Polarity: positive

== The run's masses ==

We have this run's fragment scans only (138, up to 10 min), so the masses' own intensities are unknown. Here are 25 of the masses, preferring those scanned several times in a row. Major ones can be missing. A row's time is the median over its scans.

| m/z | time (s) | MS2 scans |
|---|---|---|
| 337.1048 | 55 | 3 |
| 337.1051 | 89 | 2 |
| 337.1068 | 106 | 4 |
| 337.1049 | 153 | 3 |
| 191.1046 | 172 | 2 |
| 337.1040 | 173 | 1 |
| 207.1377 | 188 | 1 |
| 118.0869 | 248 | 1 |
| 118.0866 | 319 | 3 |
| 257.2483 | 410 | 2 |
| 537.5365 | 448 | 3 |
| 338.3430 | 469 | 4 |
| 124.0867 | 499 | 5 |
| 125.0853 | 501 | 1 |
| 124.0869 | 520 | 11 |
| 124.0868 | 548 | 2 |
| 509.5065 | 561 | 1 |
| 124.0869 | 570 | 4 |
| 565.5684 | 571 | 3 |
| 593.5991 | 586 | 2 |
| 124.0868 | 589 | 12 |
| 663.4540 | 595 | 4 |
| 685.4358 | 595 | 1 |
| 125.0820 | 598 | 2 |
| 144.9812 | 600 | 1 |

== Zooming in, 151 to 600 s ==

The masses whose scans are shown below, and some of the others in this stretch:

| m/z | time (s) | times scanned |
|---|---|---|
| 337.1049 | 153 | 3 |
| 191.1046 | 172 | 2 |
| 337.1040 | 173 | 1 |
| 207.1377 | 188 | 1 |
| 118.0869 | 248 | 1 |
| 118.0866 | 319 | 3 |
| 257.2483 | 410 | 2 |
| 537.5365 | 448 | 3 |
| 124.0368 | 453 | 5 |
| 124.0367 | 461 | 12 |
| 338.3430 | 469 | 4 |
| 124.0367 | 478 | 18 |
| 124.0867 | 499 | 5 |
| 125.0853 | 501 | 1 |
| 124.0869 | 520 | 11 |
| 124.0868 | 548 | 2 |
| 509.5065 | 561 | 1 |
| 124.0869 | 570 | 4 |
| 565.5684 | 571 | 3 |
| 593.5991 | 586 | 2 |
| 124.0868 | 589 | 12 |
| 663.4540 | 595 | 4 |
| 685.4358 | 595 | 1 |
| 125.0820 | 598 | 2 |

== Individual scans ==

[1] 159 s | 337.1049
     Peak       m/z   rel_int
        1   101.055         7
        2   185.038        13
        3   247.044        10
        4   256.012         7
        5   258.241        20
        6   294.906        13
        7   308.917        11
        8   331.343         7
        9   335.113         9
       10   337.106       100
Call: Best ion formula, uncertain: C18H18NaO5+. Another ion of the same compound would help confirm this.

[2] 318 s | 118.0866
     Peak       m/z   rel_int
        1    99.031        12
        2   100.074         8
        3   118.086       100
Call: Best ion formula, uncertain: C5H12NO2+. A better scan would help confirm this.

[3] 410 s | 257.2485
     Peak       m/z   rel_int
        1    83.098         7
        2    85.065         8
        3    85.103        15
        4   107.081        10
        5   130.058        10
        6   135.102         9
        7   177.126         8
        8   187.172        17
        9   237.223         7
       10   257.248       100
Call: Ion formula C16H33O2+; adduct and structure open. A better scan would help confirm this.

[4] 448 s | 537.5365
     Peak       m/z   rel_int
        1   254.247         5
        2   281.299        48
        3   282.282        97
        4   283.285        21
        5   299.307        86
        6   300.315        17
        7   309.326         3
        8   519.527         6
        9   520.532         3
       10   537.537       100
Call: Ion formula C34H69N2O2+; adduct and structure open. A better scan would help confirm this.

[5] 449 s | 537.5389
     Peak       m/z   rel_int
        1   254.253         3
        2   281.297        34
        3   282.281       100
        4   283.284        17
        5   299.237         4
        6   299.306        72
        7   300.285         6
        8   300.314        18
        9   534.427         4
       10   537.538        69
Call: [M+H]+ of C34H68N2O2; a weak lead is N-[2-(hexadecanoylamino)ethyl]hexadecanamide, CCCCCCCCCCCCCCCC(=O)NCCNC(=O)CCCCCCCCCCCCCCC or something close to it.
Peaks:
537.538: precursor
299.306: C18H39N2O+
282.281: C18H36NO+

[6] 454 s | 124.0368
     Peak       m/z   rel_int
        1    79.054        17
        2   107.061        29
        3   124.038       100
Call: Best ion formula, uncertain: C4H7NNaO2+. A better scan would help confirm this.

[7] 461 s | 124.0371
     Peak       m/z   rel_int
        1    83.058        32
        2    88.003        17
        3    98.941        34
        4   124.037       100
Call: Best ion formula, uncertain: C4H7NNaO2+. A better scan would help confirm this.

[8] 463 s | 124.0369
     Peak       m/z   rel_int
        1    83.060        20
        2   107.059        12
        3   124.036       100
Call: Best ion formula, uncertain: C4H7NNaO2+. A better scan would help confirm this.

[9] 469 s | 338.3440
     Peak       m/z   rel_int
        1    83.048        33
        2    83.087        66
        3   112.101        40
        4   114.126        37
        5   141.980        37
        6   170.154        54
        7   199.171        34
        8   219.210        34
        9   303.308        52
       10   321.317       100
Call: Ion formula C22H44NO+; adduct and structure open. A better scan would help confirm this.

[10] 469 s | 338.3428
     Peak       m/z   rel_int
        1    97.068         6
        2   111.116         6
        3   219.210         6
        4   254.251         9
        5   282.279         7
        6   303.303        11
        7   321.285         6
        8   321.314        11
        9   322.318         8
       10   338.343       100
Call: Best ion formula, uncertain: C22H44NO+.

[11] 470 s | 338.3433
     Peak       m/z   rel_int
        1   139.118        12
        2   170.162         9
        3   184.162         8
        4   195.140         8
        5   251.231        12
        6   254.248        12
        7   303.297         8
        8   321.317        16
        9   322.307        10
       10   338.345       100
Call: Precursor loses NH3 to 321.317. No confident formula. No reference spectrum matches.

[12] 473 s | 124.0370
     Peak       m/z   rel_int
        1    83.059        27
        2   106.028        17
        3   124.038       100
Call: Best ion formula, uncertain: C4H7NNaO2+. A better scan would help confirm this.

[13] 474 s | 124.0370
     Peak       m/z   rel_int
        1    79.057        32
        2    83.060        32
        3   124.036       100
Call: Best ion formula, uncertain: C4H7NNaO2+. A better scan would help confirm this.

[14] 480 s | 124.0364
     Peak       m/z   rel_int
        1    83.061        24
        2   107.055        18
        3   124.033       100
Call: Best ion formula, uncertain: C4H7NNaO2+. A better scan would help confirm this.

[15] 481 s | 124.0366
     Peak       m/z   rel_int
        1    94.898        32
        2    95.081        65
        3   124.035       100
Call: Best ion formula, uncertain: C4H7NNaO2+. A better scan would help confirm this.

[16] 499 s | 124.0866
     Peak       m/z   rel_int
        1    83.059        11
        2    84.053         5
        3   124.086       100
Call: Ion formula C6H10N3+; adduct and structure open. A better scan would help confirm this.

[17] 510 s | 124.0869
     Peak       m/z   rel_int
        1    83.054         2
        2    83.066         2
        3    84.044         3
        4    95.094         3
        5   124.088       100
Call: Best ion formula, uncertain: C6H10N3+.

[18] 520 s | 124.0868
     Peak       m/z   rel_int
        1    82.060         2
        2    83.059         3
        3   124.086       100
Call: Ion formula C6H10N3+; adduct and structure open. A better scan would help confirm this.
Peaks:
124.086: precursor
83.059: C4H7N2+ (loss of C2H3N)

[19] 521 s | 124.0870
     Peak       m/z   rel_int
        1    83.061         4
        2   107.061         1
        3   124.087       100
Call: Ion formula C6H10N3+; adduct and structure open. A better scan would help confirm this.
Peaks:
124.087: precursor
107.061: C6H7N2+ (loss of NH3)
83.061: C4H7N2+ (loss of C2H3N)

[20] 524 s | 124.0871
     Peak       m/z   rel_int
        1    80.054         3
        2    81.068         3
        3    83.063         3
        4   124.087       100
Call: Ion formula C6H10N3+; adduct and structure open. A better scan would help confirm this.

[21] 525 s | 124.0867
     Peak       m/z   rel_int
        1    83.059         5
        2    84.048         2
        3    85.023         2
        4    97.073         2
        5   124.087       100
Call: Ion formula C6H10N3+; adduct and structure open.

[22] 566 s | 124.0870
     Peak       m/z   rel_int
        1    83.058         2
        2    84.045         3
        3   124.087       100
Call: Ion formula C6H10N3+; adduct and structure open. A better scan would help confirm this.

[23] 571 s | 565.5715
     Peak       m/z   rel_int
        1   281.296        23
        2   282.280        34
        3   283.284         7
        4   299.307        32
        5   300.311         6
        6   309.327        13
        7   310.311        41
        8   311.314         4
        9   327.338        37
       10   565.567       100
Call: [M+H]+ of C36H72N2O2; probably N-[2-(hexadecanoylamino)ethyl]octadecanamide, CCCCCCCCCCCCCCCCCC(=O)NCCNC(=O)CCCCCCCCCCCCCCC or a near isomer.
Peaks:
565.567: precursor
327.338: C20H43N2O+
310.311: C20H40NO+
309.327: C20H41N2+
299.307: C18H39N2O+
282.280: C18H36NO+
281.296: C18H37N2+

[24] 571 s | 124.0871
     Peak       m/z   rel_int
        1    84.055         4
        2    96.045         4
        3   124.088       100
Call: Ion formula C6H10N3+; adduct and structure open. A better scan would help confirm this.

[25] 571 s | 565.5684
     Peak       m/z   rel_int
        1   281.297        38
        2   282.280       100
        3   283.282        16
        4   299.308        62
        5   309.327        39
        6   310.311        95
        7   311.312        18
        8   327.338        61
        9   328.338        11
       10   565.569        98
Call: [M+H]+ of C36H72N2O2; probably N-[2-(hexadecanoylamino)ethyl]octadecanamide, CCCCCCCCCCCCCCCCCC(=O)NCCNC(=O)CCCCCCCCCCCCCCC or a near isomer.
Peaks:
565.569: precursor
327.338: C20H43N2O+
310.311: C20H40NO+
309.327: C20H41N2+
282.280: C18H36NO+

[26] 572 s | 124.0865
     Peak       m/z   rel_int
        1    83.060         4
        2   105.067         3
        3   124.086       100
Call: Ion formula C6H10N3+; adduct and structure open. A better scan would help confirm this.
Peaks:
124.086: precursor
83.060: C4H7N2+ (loss of C2H3N)

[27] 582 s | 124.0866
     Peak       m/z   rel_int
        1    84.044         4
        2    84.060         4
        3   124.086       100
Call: Ion formula C6H10N3+; adduct and structure open. A better scan would help confirm this.

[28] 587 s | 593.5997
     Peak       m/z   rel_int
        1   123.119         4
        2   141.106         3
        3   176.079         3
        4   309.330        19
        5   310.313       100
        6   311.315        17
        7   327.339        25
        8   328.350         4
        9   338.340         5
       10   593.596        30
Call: Ion formula C38H77N2O2+; adduct and structure open. A better scan would help confirm this.

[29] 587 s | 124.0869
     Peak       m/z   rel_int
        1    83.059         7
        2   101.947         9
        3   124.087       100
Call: Ion formula C6H10N3+; adduct and structure open. A better scan would help confirm this.

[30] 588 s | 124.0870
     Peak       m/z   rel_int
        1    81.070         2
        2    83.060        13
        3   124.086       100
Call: Ion formula C6H10N3+; adduct and structure open. A better scan would help confirm this.
Peaks:
124.086: precursor
83.060: C4H7N2+ (loss of C2H3N)

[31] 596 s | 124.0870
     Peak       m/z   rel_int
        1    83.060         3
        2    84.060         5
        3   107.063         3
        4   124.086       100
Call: Best ion formula, uncertain: C6H10N3+. A better scan would help confirm this.

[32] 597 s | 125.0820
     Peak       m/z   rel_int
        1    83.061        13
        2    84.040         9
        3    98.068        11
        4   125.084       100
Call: C5H9N4+; most likely C5H8N4 as [M+H]+. No structure assigned.

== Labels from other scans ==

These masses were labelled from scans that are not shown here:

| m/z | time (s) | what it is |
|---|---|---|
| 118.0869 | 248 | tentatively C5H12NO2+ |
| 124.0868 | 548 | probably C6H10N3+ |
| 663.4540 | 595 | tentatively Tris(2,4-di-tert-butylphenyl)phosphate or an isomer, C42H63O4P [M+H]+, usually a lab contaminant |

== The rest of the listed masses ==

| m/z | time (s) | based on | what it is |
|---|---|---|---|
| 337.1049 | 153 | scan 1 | tentatively C18H18NaO5+ |
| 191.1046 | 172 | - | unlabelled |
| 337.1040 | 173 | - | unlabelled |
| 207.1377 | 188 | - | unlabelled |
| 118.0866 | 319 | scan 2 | tentatively C5H12NO2+ |
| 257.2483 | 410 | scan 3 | probably C16H33O2+ |
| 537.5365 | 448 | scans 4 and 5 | tentatively N-[2-(hexadecanoylamino)ethyl]hexadecanamide or an isomer, C34H68N2O2 [M+H]+, usually a lab contaminant |
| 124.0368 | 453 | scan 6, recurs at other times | tentatively C4H7NNaO2+ (perhaps background, or a peak's tail) |
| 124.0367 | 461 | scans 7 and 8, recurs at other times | tentatively C4H7NNaO2+ (perhaps background, or a peak's tail) |
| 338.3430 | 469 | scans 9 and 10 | probably C22H44NO+ |
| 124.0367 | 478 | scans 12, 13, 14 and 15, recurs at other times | tentatively C4H7NNaO2+ (perhaps background, or a peak's tail) |
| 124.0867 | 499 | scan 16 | probably C6H10N3+ |
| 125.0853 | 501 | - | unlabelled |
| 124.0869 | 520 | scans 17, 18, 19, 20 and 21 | tentatively C6H10N3+ |
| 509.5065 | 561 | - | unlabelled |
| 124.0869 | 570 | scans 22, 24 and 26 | probably C6H10N3+ |
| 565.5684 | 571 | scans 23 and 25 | likely N-[2-(hexadecanoylamino)ethyl]octadecanamide or an isomer, C36H72N2O2 [M+H]+, usually a lab contaminant |
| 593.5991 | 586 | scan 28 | probably C38H77N2O2+ |
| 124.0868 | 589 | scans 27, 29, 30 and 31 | probably C6H10N3+ |
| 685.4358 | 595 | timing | probably [M+Na]+ of the molecule that gives 663.4540 (tentatively Tris(2,4-di-tert-butylphenyl)phosphate or an isomer), usually a lab contaminant |
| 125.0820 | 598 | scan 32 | probably C5H8N4 [M+H]+ |

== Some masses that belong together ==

- At 595 s, 2 masses probably come from one molecule, tentatively Tris(2,4-di-tert-butylphenyl)phosphate or an isomer (C42H63O4P), usually a lab contaminant: 663.4540 [M+H]+ and 685.4358 [M+Na]+.